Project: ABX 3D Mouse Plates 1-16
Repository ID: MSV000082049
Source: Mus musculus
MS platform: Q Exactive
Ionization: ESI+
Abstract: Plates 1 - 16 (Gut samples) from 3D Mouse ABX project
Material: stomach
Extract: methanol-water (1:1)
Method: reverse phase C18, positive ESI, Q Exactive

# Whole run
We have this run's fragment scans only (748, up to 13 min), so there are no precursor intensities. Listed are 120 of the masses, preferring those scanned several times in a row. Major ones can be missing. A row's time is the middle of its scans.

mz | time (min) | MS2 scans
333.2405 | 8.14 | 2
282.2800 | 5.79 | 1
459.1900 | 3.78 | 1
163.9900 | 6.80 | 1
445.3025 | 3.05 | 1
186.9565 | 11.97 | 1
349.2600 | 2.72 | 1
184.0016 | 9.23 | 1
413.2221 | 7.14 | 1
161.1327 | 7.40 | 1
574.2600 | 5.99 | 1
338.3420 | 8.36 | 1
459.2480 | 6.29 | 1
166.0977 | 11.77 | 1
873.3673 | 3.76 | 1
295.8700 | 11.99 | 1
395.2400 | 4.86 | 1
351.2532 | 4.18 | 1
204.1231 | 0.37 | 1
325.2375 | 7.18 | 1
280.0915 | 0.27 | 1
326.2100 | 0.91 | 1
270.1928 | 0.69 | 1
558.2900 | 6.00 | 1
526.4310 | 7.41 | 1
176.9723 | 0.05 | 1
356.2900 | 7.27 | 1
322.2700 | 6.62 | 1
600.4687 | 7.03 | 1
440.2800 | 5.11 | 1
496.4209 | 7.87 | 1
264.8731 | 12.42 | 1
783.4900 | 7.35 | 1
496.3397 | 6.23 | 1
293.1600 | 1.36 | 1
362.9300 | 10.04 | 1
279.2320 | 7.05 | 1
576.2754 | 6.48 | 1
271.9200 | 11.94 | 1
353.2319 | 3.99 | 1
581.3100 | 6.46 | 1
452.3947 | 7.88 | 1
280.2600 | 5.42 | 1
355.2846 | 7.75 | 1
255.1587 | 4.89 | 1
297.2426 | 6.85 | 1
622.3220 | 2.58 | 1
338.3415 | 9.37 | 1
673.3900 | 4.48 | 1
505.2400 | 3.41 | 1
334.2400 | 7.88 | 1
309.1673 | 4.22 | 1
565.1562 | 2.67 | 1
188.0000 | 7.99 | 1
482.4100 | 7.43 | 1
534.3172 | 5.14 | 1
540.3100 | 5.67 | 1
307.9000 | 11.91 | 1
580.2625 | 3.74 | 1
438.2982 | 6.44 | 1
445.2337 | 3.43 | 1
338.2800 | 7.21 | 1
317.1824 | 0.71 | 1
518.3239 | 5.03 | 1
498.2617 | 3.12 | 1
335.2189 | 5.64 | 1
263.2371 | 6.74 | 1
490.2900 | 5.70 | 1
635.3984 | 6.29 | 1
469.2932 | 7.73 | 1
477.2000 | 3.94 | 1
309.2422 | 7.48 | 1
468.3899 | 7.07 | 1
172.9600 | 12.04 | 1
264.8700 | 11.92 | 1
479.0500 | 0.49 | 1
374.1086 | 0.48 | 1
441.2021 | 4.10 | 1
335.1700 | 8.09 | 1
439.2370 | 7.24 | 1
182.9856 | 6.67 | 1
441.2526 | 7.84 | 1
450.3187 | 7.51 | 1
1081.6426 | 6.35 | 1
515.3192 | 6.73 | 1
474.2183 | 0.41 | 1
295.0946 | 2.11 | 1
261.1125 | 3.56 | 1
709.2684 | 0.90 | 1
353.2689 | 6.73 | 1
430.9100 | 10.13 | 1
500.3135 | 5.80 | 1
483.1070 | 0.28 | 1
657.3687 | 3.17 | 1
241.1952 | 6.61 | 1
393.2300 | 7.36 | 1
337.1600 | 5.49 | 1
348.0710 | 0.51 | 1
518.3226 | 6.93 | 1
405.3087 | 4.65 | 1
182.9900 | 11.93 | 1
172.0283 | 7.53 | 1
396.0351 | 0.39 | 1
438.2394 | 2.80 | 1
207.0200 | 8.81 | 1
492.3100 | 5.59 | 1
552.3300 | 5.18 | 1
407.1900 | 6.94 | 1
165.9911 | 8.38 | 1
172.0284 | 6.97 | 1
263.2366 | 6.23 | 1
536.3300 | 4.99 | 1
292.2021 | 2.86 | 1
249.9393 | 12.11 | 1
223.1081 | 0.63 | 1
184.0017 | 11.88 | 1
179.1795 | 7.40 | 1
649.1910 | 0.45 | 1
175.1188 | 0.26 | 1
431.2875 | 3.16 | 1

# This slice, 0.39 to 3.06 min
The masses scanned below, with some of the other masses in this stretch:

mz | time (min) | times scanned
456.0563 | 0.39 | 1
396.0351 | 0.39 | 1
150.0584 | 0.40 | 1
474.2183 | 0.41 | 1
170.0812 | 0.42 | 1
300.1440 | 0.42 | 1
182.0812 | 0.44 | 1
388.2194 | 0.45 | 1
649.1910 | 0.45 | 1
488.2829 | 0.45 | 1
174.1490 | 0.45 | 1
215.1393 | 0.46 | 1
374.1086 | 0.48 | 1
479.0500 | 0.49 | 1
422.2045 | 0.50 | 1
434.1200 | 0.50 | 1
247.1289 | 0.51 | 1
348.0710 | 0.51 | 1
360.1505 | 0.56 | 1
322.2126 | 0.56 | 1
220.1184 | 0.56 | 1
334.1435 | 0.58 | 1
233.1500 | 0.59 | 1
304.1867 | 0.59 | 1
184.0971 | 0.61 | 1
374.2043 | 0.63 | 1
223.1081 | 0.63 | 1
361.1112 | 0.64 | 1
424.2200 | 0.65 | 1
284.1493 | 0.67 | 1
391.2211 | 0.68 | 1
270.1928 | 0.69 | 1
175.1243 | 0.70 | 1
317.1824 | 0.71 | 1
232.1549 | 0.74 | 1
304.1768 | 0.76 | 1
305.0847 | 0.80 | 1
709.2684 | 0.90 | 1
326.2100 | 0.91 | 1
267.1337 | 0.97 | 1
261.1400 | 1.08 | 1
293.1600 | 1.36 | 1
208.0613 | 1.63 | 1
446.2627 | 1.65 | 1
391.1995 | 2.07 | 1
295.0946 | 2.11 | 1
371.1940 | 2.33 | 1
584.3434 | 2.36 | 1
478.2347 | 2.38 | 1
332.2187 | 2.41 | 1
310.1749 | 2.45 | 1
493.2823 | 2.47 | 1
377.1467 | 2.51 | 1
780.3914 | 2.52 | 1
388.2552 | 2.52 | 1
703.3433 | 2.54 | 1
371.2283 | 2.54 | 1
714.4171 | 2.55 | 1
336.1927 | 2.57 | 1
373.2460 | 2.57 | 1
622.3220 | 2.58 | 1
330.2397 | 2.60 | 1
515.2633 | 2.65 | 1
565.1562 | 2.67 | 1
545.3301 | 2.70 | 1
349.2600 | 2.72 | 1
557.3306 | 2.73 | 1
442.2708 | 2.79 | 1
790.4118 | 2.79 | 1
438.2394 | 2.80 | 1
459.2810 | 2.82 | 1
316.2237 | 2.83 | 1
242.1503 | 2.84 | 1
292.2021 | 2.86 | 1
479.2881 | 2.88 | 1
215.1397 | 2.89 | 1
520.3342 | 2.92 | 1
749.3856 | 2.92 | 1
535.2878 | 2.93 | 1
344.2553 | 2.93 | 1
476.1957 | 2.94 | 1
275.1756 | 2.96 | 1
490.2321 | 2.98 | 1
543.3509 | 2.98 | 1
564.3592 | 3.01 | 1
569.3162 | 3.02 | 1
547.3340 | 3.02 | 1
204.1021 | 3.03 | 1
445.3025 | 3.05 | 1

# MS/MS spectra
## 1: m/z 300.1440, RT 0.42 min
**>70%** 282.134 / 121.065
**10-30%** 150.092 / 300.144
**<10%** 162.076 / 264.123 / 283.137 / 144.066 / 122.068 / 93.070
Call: C14H22NO6+; most likely C14H21NO6 as [M+H]+. No structure assigned.
Peak assignments:
  121.065 C8H9O+
  144.066 C6H10NO3+
  150.092 C9H12NO+
  162.076 C6H12NO4+
  264.123 C14H18NO4+ loss of 2 H2O
  282.134 C14H20NO5+ loss of H2O
  300.144 C14H22NO6+ (precursor)
Ranked candidates for C14H21NO6 [M+H]+:
  Oc1ccc(CCNCC2(O)OCC(O)C(O)C2O)cc1 (in silico): 0.06
  OCC1OC(O)(CNCCc2ccc(O)cc2)C(O)C1O (in silico): 0.05
  other: 0.89

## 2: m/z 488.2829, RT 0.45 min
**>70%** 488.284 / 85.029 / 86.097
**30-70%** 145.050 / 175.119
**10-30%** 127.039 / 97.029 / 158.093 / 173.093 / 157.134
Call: C20H38N7O7+; most likely C20H37N7O7 as [M+H]+. No structure assigned.
Peak assignments:
  85.029 C4H5O2+
  86.097 C5H12N+
  97.029 C5H5O2+
  127.039 C6H7O3+
  145.050 C6H9O4+
  157.134 C8H17N2O+
  158.093 C6H12N3O2+
  173.093 C7H13N2O3+
  175.119 C6H15N4O2+
  488.284 C20H38N7O7+ (precursor)

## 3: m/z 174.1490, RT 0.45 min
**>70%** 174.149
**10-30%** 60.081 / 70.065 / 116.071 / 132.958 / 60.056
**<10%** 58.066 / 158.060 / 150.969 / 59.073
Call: The ion is C9H20NO2+.
Peak assignments:
  58.066 C3H8N+
  60.081 C3H10N+
  70.065 C4H8N+
  116.071 C5H10NO2+ loss of C4H10
  174.149 C9H20NO2+ (precursor)

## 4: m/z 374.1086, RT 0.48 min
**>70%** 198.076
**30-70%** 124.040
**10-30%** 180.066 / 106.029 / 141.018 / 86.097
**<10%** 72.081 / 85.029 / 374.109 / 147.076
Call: C15H20NO10+; most likely C15H19NO10 as [M+H]+. No structure assigned. Likely class: Organooxygen compounds.
Peak assignments:
  72.081 C4H10N+
  85.029 C4H5O2+
  86.097 C5H12N+
  106.029 C6H4NO+
  124.040 C6H6NO2+
  141.018 C6H5O4+
  180.066 C9H10NO3+
  198.076 C9H12NO4+
  374.109 C15H20NO10+ (precursor)
Ranked candidates for C15H19NO10 [M+H]+:
  O=C(OCC(O)COC1OC(C(=O)O)C(O)C(O)C1O)c1cccnc1 (in silico): 0.15
  O=C(OCC(CO)OC1OC(C(=O)O)C(O)C(O)C1O)c1cccnc1 (in silico): 0.06
  other: 0.79

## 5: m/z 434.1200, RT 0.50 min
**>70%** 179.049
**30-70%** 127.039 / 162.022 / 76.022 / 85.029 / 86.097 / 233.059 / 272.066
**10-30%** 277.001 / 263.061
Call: Losses from the precursor: C6H10O5 to 272.066. Small ions: 127.039 C6H7O3+, 86.097 C5H12N+, 85.029 C4H5O2+. Formula candidates: C20H24N3O4S2+, score 0.43. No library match.

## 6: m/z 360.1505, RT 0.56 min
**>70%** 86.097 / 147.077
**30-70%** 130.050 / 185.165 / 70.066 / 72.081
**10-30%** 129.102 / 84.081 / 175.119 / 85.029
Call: Small ions: 130.050 C5H8NO3+, 86.097 C5H12N+, 85.029 C4H5O2+, 84.081 C5H10N+, 72.081 C4H10N+, 70.066 C4H8N+. Formula candidates: C15H27N3O3PS+, score 0.12. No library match.

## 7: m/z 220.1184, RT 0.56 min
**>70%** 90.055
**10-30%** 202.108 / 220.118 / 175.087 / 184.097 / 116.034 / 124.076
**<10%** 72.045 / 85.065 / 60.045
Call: Neutral formula C9H17NO5 ([M+H]+); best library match pantothenic acid, SMILES CC(C)(CO)C(O)C(=O)NCCC(=O)O. (Organic oxygen compounds > Organooxygen compounds).
Peak assignments:
  72.045 C3H6NO+
  85.065 C5H9O+
  90.055 C3H8NO2+
  116.034 C4H6NO3+ (*C(=O)NCCC(=O)O)
  124.076 C7H10NO+
  184.097 C9H14NO3+ loss of 2 H2O
  202.108 C9H16NO4+ loss of H2O
  220.118 C9H18NO5+ (precursor)

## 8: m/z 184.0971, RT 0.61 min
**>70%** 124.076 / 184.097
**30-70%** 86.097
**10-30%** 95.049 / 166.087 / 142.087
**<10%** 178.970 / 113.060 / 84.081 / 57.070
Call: Elutes with scan 7, and together they fit one molecule, C9H17NO5, as [M+H]+ there and [M+H-2H2O]+ here. That would make the ion C9H14NO3+.
Peak assignments:
  84.081 C5H10N+
  86.097 C5H12N+ loss of C4H2O3
  95.049 C6H7O+ loss of C3H7NO2
  113.060 C6H9O2+ loss of C3H5NO
  124.076 C7H10NO+ loss of C2H4O2
  142.087 C7H12NO2+ loss of C2H2O
  166.087 C9H12NO2+ loss of H2O
  184.097 C9H14NO3+ (precursor)

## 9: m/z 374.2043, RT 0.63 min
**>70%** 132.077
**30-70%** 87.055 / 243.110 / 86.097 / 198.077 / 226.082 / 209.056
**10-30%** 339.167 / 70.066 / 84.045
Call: C15H28N5O6+; most likely C15H27N5O6 as [M+H]+. No structure assigned.
Peak assignments:
  70.066 C4H8N+
  84.045 C4H6NO+
  86.097 C5H12N+
  87.055 C3H7N2O+
  132.077 C4H10N3O2+
  226.082 C9H12N3O4+
  243.110 C9H15N4O4+
  339.167 C15H23N4O5+ loss of H2O + NH3
Ranked candidates for C15H27N5O6 [M+H]+:
  Asn-Gln-Ile, CCC(C)C(NC(=O)C(CCC(N)=O)NC(=O)C(N)CC(N)=O)C(=O)O: 0.21
  Asn-Gln-Leu, CC(C)CC(NC(=O)C(CCC(N)=O)NC(=O)C(N)CC(N)=O)C(=O)O: 0.07
  other: 0.72

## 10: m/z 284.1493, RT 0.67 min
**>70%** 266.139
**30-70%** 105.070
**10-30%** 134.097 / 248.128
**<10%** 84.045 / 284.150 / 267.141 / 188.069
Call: C14H22NO5+; most likely C14H21NO5 as [M+H]+. No structure assigned.
Peak assignments:
  84.045 C4H6NO+
  105.070 C8H9+
  134.097 C9H12N+
  248.128 C14H18NO3+ loss of 2 H2O
  266.139 C14H20NO4+ loss of H2O
  284.150 C14H22NO5+ (precursor)
Ranked candidates for C14H21NO5 [M+H]+:
  3,4,5,6-tetrahydroxy-2-(2-phenylethylamino)hexanal, O=CC(NCCc1ccccc1)C(O)C(O)C(O)CO: 0.14
  OCC1OC(O)(CNCCc2ccccc2)C(O)C1O (in silico): 0.05
  OC1COC(O)(CNCCc2ccccc2)C(O)C1O (in silico): 0.05
  OCC1(O)OC(CNCCc2ccccc2)C(O)C1O: 0.03
  other: 0.73

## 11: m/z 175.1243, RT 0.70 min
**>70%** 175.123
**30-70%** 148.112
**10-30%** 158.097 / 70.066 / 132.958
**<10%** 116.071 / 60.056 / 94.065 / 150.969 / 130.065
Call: The ion is C11H15N2+.
Peak assignments:
  70.066 C4H8N+
  94.065 C6H8N+ loss of C5H7N
  130.065 C9H8N+ loss of C2H7N
  148.112 C10H14N+ loss of HCN
  158.097 C11H12N+ loss of NH3
  175.123 C11H15N2+ (precursor)

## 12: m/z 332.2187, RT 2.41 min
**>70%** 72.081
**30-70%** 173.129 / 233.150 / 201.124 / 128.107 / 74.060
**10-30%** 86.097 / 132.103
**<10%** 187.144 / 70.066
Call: C15H30N3O5+; most likely C15H29N3O5 as [M+H]+. No structure assigned. Likely class: Polypeptides.
Peak assignments:
  70.066 C4H8N+
  72.081 C4H10N+
  74.060 C3H8NO+
  86.097 C5H12N+
  128.107 C7H14NO+
  132.103 C6H14NO2+
  173.129 C8H17N2O2+
  187.144 C9H19N2O2+
  201.124 C9H17N2O3+
  233.150 C10H21N2O4+ loss of C5H9NO
Ranked candidates for C15H29N3O5 [M+H]+:
  Val-Thr-Leu, CC(C)CC(NC(=O)C(NC(=O)C(N)C(C)C)C(C)O)C(=O)O: 0.16
  Val-Thr-Ile, CCC(C)C(NC(=O)C(NC(=O)C(N)C(C)C)C(C)O)C(=O)O: 0.06
  other: 0.78

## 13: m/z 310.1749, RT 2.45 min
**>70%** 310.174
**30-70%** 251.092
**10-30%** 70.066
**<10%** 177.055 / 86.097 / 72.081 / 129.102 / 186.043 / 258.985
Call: Ion formula probably C13H25N3NaO4+. This ion alone may not settle the call.

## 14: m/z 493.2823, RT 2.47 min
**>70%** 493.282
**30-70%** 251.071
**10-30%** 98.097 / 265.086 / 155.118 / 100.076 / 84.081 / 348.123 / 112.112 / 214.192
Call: C28H37N4O4+; most likely C28H36N4O4 as [M+H]+. No structure assigned.
Peak assignments:
  84.081 C5H10N+
  98.097 C6H12N+
  100.076 C5H10NO+
  112.112 C7H14N+
  155.118 C8H15N2O+
  214.192 C11H24N3O+
  251.071 C16H11O3+
  265.086 C17H13O3+
  348.123 C21H18NO4+
  493.282 C28H37N4O4+ (precursor)
Ranked candidates for C28H36N4O4 [M+H]+:
  O=C1C2c3cc(ccc3OC2c2ccc(O)cc2)C2CC(O)=NCCCN1CCCCNCCCN2: 0.28
  O=C1CC2NCCCNCCCCN(CCCN1)C(=O)C=Cc1ccc(O)c(c1)Oc1ccc2cc1: 0.17
  O=C1CC2NCCCCNCCCN(CCCN1)C(=O)C1c3cc2ccc3OC1c1ccc(O)cc1: 0.05
  O=C1CC2NCCCNCCCCN(CCCN1)C(=O)C1c3c(cccc32)OC1c1ccc(O)cc1: 0.04
  other: 0.46

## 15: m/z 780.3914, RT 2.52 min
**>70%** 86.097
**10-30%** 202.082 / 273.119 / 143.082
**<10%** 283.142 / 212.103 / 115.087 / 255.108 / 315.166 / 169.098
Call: Ion formula probably C34H54N9O12+.
Peak assignments:
  86.097 C5H12N+
  115.087 C5H11N2O+
  143.082 C6H11N2O2+
  169.098 C8H13N2O2+
  202.082 C7H12N3O4+
  212.103 C9H14N3O3+

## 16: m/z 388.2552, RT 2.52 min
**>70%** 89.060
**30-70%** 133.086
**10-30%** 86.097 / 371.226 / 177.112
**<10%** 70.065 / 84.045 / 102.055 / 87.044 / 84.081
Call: The ion is C16H38NO9+. Likely class: Organooxygen compounds.
Peak assignments:
  89.060 C4H9O2+
  133.086 C6H13O3+
  177.112 C8H17O4+
  371.226 C16H35O9+ loss of NH3

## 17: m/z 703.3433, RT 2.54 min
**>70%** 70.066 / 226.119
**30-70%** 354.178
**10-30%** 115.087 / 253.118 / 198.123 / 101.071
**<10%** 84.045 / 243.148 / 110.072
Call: Formula candidates: C40H46F3N4O4+, score 0.83. If right, neutral C40H45F3N4O4, [M+H]+. If C40H46F3N4O4+: assigned product ions: 253.118 C12H17N2O4+, 243.148 C7H20FN4O4+, 115.087 C5H11N2O+, 101.071 C4H9N2O+, 84.045 C4H6NO+, 70.066 C4H8N+. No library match.

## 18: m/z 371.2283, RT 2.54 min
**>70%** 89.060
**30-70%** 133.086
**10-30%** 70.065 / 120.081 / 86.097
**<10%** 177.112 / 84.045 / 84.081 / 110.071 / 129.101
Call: Ion formula probably C17H31N4O5+. Possibly formed in the source.
Peak assignments:
  70.065 C4H8N+
  84.045 C4H6NO+
  84.081 C5H10N+
  86.097 C5H12N+
  110.071 C5H8N3+
  120.081 C8H10N+
  129.101 C6H13N2O+

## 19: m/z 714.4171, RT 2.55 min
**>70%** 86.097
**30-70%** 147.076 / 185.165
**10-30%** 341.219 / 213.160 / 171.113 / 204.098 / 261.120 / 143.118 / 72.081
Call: Ion formula probably C31H56N9O10+.
Peak assignments:
  72.081 C4H10N+
  86.097 C5H12N+
  143.118 C7H15N2O+
  147.076 C5H11N2O3+
  171.113 C8H15N2O2+
  185.165 C10H21N2O+
  204.098 C7H14N3O4+
  213.160 C11H21N2O2+

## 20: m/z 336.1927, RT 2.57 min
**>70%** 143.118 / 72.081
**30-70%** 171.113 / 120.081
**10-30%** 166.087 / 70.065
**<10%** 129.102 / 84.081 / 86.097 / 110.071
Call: [M+H]+ of C17H25N3O4; a weak lead is Ala-Val-Phe, CC(N)C(=O)NC(C(=O)NC(Cc1ccccc1)C(=O)O)C(C)C or something close to it.
Peak assignments:
  70.065 C4H8N+
  72.081 C4H10N+
  84.081 C5H10N+
  86.097 C5H12N+
  110.071 C5H8N3+
  120.081 C8H10N+
  129.102 C6H13N2O+
  143.118 C7H15N2O+
  166.087 C9H12NO2+
  171.113 C8H15N2O2+
Ranked candidates for C17H25N3O4 [M+H]+:
  Ala-Val-Phe, CC(N)C(=O)NC(C(=O)NC(Cc1ccccc1)C(=O)O)C(C)C: 0.25
  Val-Ala-Phe, CC(NC(=O)C(N)C(C)C)C(=O)NC(Cc1ccccc1)C(=O)O: 0.07
  other: 0.68

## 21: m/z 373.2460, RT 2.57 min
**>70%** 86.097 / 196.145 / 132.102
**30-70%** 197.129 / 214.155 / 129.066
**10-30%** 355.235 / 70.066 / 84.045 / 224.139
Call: C17H33N4O5+; most likely C17H32N4O5 as [M+H]+. No structure assigned.
Peak assignments:
  70.066 C4H8N+
  84.045 C4H6NO+
  86.097 C5H12N+
  129.066 C5H9N2O2+
  132.102 C6H14NO2+
  196.145 C10H18N3O+
  197.129 C10H17N2O2+
  214.155 C10H20N3O2+
  224.139 C11H18N3O2+
  355.235 C17H31N4O4+ loss of H2O
Ranked candidates for C17H32N4O5 [M+H]+:
  Gln-Ile-Leu, CCC(C)C(NC(=O)C(N)CCC(N)=O)C(=O)NC(CC(C)C)C(=O)O: 0.08
  Gln-Leu-Ile, CCC(C)C(NC(=O)C(CC(C)C)NC(=O)C(N)CCC(N)=O)C(=O)O: 0.05
  Gln-Leu-Leu, CC(C)CC(NC(=O)C(CC(C)C)NC(=O)C(N)CCC(N)=O)C(=O)O: 0.05
  other: 0.82

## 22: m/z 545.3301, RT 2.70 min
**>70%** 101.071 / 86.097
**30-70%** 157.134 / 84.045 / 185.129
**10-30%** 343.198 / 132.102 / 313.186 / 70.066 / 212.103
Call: C24H45N6O8+; most likely C24H44N6O8 as [M+H]+. No structure assigned.
Peak assignments:
  70.066 C4H8N+
  84.045 C4H6NO+
  86.097 C5H12N+
  101.071 C4H9N2O+
  132.102 C6H14NO2+
  157.134 C8H17N2O+
  185.129 C9H17N2O2+
  212.103 C9H14N3O3+
  343.198 C15H27N4O5+

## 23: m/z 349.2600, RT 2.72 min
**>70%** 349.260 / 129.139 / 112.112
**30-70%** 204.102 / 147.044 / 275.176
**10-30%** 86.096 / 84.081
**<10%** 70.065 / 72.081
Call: C19H33N4O2+; most likely C19H32N4O2 as [M+H]+. No structure assigned.
Peak assignments:
  70.065 C4H8N+
  72.081 C4H10N+
  84.081 C5H10N+
  86.096 C5H12N+
  112.112 C7H14N+
  129.139 C7H17N2+
  147.044 C9H7O2+
  204.102 C12H14NO2+
  275.176 C16H23N2O2+ loss of C3H10N2
  349.260 C19H33N4O2+ (precursor)
Ranked candidates for C19H32N4O2 [M+H]+:
  NCCCNCCCCNCCCNC(=O)C=Cc1ccc(O)cc1 (in silico): 0.19
  NCCCNCCCCNCCCNC(=O)C=Cc1cccc(O)c1: 0.13
  other: 0.68

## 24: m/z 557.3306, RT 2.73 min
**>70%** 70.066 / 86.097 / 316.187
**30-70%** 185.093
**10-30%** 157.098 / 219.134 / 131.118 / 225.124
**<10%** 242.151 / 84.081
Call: C25H45N6O8+; most likely C25H44N6O8 as [M+H]+. No structure assigned. Likely class: Carboxylic acids and derivatives.
Peak assignments:
  70.066 C4H8N+
  84.081 C5H10N+
  86.097 C5H12N+
  131.118 C6H15N2O+
  157.098 C7H13N2O2+
  185.093 C8H13N2O3+
  225.124 C11H17N2O3+
  242.151 C11H20N3O3+
  316.187 C14H26N3O5+

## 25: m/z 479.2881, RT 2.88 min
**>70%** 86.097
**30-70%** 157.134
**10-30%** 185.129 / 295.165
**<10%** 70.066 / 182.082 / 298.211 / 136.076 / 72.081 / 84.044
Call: C24H39N4O6+; most likely C24H38N4O6 as [M+H]+. No structure assigned.
Peak assignments:
  70.066 C4H8N+
  86.097 C5H12N+
  136.076 C8H10NO+
  157.134 C8H17N2O+
  182.082 C9H12NO3+
  185.129 C9H17N2O2+
  295.165 C15H23N2O4+
  298.211 C15H28N3O3+
Ranked candidates for C24H38N4O6 [M+H]+:
  CCC(C)C(NC(=O)C(C)N)C(=O)NC(C(=O)NC(Cc1ccc(O)cc1)C(=O)O)C(C)CC (in silico): 0.07
  CCC(C)C(NC(=O)C(C)N)C(=O)NC(CC(C)C)C(=O)NC(Cc1ccc(O)cc1)C(=O)O (in silico): 0.03
  other: 0.90

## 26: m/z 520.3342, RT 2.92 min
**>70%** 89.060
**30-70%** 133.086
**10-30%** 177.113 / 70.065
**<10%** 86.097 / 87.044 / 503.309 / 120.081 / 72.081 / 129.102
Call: The ion is C22H50NO12+.
Peak assignments:
  87.044 C4H7O2+
  89.060 C4H9O2+
  133.086 C6H13O3+
  177.113 C8H17O4+
  503.309 C22H47O12+ loss of NH3

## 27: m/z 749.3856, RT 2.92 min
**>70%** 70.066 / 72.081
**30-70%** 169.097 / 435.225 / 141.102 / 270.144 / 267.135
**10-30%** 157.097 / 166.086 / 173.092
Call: C34H53N8O11+; most likely C34H52N8O11 as [M+H]+. No structure assigned. Likely class: Polypeptides.
Peak assignments:
  70.066 C4H8N+
  72.081 C4H10N+
  141.102 C7H13N2O+
  157.097 C7H13N2O2+
  166.086 C9H12NO2+
  169.097 C8H13N2O2+
  173.092 C7H13N2O3+
  270.144 C12H20N3O4+

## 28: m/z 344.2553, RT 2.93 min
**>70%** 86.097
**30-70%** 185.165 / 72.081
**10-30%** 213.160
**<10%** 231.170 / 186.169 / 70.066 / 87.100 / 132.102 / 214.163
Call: C17H34N3O4+; most likely C17H33N3O4 as [M+H]+. No structure assigned. Likely class: Polypeptides.
Peak assignments:
  72.081 C4H10N+
  86.097 C5H12N+
  185.165 C10H21N2O+
  213.160 C11H21N2O2+
  231.170 C11H23N2O3+
Ranked candidates for C17H33N3O4 [M+H]+:
  Val-Ile-Ile, CCC(C)C(NC(=O)C(NC(=O)C(N)C(C)C)C(C)CC)C(=O)O: 0.06
  Val-Ile-Leu, CCC(C)C(NC(=O)C(N)C(C)C)C(=O)NC(CC(C)C)C(=O)O: 0.04
  Val-Leu-Ile, CCC(C)C(NC(=O)C(CC(C)C)NC(=O)C(N)C(C)C)C(=O)O: 0.03
  other: 0.87

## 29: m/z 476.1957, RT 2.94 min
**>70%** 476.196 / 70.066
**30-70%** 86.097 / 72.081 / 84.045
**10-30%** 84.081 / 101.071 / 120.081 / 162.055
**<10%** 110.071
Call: Ion formula probably C25H31KN3O4+. This ion alone may not settle the call.
Peak assignments:
  70.066 C4H8N+
  72.081 C4H10N+
  84.045 C4H6NO+
  84.081 C5H10N+
  86.097 C5H12N+
  101.071 C4H9N2O+
  110.071 C5H8N3+
  120.081 C8H10N+
  162.055 C9H8NO2+
  476.196 C25H31KN3O4+ (precursor)

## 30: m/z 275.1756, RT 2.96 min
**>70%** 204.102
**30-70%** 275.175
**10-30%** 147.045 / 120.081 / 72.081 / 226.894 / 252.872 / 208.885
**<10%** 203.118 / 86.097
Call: Tentatively O=C(C=Cc1ccc(O)cc1)NCCCN1CCCC1 (C16H22N2O2, [M+H]+).
Peak assignments:
  72.081 C4H10N+
  86.097 C5H12N+
  120.081 C8H10N+
  147.045 C9H7O2+
  203.118 C12H15N2O+ loss of C4H8O
  204.102 C12H14NO2+ loss of C4H9N
  275.175 C16H23N2O2+ (precursor)
Ranked candidates for C16H22N2O2 [M+H]+:
  O=C(C=Cc1ccc(O)cc1)NCCCN1CCCC1: 0.70
  other: 0.30

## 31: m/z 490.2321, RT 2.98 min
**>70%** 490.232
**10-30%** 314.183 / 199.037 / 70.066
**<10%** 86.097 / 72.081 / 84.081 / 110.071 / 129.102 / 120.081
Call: [M+Na]+ of C26H33N3O5; a weak lead is COc1cc(C=CC(=O)N(CCCCN)CCCNC(=O)C=Cc2ccc(O)cc2)ccc1O or something close to it. This ion alone may not settle the call.
Peak assignments:
  70.066 C4H8N+
  72.081 C4H10N+
  84.081 C5H10N+
  86.097 C5H12N+
  110.071 C5H8N3+
  120.081 C8H10N+
  129.102 C6H13N2O+
  199.037 C10H8NaO3+
  314.183 C16H25N3NaO2+
  490.232 C26H33N3NaO5+ (precursor)

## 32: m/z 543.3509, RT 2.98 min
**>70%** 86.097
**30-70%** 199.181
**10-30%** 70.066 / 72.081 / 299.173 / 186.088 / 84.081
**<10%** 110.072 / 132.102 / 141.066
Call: C25H47N6O7+; most likely C25H46N6O7 as [M+H]+. No structure assigned. Likely class: Carboxylic acids and derivatives. A better scan would help confirm this.
Peak assignments:
  70.066 C4H8N+
  72.081 C4H10N+
  84.081 C5H10N+
  86.097 C5H12N+
  110.072 C5H8N3+
  132.102 C6H14NO2+
  141.066 C6H9N2O2+
  186.088 C7H12N3O3+
  199.181 C11H23N2O+
  299.173 C13H23N4O4+

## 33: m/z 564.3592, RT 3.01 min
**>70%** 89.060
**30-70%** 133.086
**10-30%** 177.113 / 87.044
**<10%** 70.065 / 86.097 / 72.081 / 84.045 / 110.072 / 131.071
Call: C24H50O13, seen as [M+NH4]+; assigned to dodecaethylene glycol, OCCOCCOCCOCCOCCOCCOCCOCCOCCOCCOCCOCCO. Likely class: Organooxygen compounds.
Peak assignments:
  87.044 C4H7O2+
  89.060 C4H9O2+ (*CCOCCO)
  133.086 C6H13O3+ (*CCOCCOCCO)
  177.113 C8H17O4+ (*CCOCCOCCOCCO)
Ranked candidates for C24H50O13 [M+NH4]+:
  dodecaethylene glycol, OCCOCCOCCOCCOCCOCCOCCOCCOCCOCCOCCOCCO: 0.95
  other: 0.05

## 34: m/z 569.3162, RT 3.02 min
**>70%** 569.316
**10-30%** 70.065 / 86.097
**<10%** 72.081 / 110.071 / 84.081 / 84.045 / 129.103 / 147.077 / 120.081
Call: Appears at about the same time as scan 33, and the two masses fit one molecule, C24H50O13, as [M+NH4]+ there and [M+Na]+ here. Going by this scan only: Small ions: 120.081 C8H10N+, 86.097 C5H12N+, 84.081 C5H10N+, 84.045 C4H6NO+, 72.081 C4H10N+, 70.065 C4H8N+. No formula scored well. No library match.

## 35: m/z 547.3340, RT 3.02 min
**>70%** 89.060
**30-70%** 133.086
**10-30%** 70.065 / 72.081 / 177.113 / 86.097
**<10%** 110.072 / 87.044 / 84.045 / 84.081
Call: Appears at about the same time as scan 33, and the two masses fit one molecule, C24H50O13, as [M+NH4]+ there and [M+H]+ here. Going by this scan only: Small ions: 89.060 C4H9O2+, 87.044 C4H7O2+, 86.097 C5H12N+, 84.081 C5H10N+, 84.045 C4H6NO+, 72.081 C4H10N+, 70.065 C4H8N+. No formula scored well. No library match.

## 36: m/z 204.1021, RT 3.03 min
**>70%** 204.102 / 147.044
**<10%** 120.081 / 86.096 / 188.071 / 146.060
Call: The ion is C12H14NO2+.
Peak assignments:
  147.044 C9H7O2+ loss of C3H7N
  204.102 C12H14NO2+ (precursor)

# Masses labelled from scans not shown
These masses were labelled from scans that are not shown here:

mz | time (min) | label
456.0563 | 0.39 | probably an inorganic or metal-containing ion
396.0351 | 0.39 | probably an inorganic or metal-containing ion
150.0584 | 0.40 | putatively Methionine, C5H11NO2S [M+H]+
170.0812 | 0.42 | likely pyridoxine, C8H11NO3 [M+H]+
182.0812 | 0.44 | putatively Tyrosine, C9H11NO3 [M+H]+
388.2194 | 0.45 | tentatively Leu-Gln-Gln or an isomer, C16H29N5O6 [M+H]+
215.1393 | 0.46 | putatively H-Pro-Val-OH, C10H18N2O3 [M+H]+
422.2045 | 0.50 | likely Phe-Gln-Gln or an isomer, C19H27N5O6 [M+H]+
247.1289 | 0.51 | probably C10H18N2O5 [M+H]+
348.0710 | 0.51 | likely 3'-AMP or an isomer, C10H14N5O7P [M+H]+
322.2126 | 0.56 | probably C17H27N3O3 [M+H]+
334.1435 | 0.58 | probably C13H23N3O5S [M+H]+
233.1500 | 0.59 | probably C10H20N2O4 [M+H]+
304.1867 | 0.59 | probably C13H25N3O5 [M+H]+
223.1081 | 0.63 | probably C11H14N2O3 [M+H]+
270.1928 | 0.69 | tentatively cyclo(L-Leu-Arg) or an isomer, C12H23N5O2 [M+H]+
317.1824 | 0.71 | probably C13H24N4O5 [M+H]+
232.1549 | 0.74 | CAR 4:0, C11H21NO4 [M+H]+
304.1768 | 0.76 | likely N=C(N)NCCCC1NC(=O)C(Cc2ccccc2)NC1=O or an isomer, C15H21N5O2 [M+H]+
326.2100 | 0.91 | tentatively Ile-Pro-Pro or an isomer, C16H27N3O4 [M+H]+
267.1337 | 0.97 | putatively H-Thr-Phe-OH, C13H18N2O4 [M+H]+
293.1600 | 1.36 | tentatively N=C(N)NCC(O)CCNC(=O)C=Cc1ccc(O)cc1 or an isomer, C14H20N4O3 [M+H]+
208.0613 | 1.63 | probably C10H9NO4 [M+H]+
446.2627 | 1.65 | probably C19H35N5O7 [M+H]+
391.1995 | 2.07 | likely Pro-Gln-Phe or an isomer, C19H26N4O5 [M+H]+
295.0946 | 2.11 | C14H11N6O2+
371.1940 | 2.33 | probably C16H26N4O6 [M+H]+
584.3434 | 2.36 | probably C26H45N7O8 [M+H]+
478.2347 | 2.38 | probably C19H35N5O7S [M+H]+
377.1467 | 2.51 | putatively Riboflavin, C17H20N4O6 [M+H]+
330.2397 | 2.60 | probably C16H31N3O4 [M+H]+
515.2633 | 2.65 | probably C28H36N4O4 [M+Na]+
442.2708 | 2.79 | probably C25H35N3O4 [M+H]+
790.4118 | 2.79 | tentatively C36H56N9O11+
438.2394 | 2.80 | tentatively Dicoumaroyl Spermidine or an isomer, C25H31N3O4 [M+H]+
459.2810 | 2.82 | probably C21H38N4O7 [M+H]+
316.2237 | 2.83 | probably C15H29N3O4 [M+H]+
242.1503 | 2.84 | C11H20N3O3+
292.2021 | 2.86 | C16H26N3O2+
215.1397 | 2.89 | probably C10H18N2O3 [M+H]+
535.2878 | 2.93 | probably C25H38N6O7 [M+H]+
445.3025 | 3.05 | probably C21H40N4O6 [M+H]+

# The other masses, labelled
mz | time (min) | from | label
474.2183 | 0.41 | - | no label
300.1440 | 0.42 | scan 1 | probably C14H21NO6 [M+H]+
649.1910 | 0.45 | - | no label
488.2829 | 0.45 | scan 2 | probably C20H37N7O7 [M+H]+
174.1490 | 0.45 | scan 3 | C9H20NO2+
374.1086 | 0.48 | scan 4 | probably C15H19NO10 [M+H]+
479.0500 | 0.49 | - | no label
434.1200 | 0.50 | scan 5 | no label
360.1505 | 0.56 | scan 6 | no label
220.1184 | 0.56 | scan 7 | putatively pantothenic acid, C9H17NO5 [M+H]+
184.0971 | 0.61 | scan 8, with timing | probably [M+H-2H2O]+ of the molecule that gives 220.1184 (putatively pantothenic acid)
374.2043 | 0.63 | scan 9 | probably C15H27N5O6 [M+H]+
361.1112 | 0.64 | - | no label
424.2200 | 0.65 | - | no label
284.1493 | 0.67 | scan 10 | probably C14H21NO5 [M+H]+
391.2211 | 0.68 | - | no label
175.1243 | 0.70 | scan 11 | C11H15N2+
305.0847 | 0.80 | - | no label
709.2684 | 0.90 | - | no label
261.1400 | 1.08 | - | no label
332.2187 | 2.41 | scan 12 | probably C15H29N3O5 [M+H]+
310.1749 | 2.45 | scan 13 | tentatively C13H25N3NaO4+
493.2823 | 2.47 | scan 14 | probably C28H36N4O4 [M+H]+
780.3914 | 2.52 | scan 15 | tentatively C34H54N9O12+
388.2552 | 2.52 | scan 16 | C16H38NO9+
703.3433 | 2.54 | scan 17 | no label
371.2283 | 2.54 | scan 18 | tentatively C17H31N4O5+
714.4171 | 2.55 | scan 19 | tentatively C31H56N9O10+
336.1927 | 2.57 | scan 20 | tentatively Ala-Val-Phe or an isomer, C17H25N3O4 [M+H]+
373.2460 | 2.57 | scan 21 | probably C17H32N4O5 [M+H]+
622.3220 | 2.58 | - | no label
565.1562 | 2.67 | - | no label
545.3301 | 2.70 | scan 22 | probably C24H44N6O8 [M+H]+
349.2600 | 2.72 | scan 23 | probably C19H32N4O2 [M+H]+
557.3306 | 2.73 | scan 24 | probably C25H44N6O8 [M+H]+
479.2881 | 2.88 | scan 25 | probably C24H38N4O6 [M+H]+
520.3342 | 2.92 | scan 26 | C22H50NO12+
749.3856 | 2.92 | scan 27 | probably C34H52N8O11 [M+H]+
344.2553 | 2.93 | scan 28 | probably C17H33N3O4 [M+H]+
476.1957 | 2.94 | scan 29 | tentatively C25H31KN3O4+
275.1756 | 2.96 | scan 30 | tentatively O=C(C=Cc1ccc(O)cc1)NCCCN1CCCC1, C16H22N2O2 [M+H]+
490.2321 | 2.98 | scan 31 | tentatively COc1cc(C=CC(=O)N(CCCCN)CCCNC(=O)C=Cc2ccc(O)cc2)ccc1O or an isomer, C26H33N3O5 [M+Na]+
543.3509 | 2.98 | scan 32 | probably C25H46N6O7 [M+H]+
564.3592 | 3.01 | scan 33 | dodecaethylene glycol, C24H50O13 [M+NH4]+, usually a lab contaminant
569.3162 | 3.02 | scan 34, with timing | probably [M+Na]+ of the molecule that gives 564.3592 (dodecaethylene glycol), usually a lab contaminant
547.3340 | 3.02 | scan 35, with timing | probably [M+H]+ of the molecule that gives 564.3592 (dodecaethylene glycol), usually a lab contaminant
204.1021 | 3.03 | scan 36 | C12H14NO2+

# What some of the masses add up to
- At 0.56 min, 2 masses probably come from one molecule, putatively pantothenic acid (C9H17NO5): 220.1184 [M+H]+ and 184.0971 [M+H-2H2O]+.
- At 3.01 min, 3 masses probably come from one molecule, dodecaethylene glycol (C24H50O13), usually a lab contaminant: 564.3592 [M+NH4]+, 547.3340 [M+H]+ and 569.3162 [M+Na]+.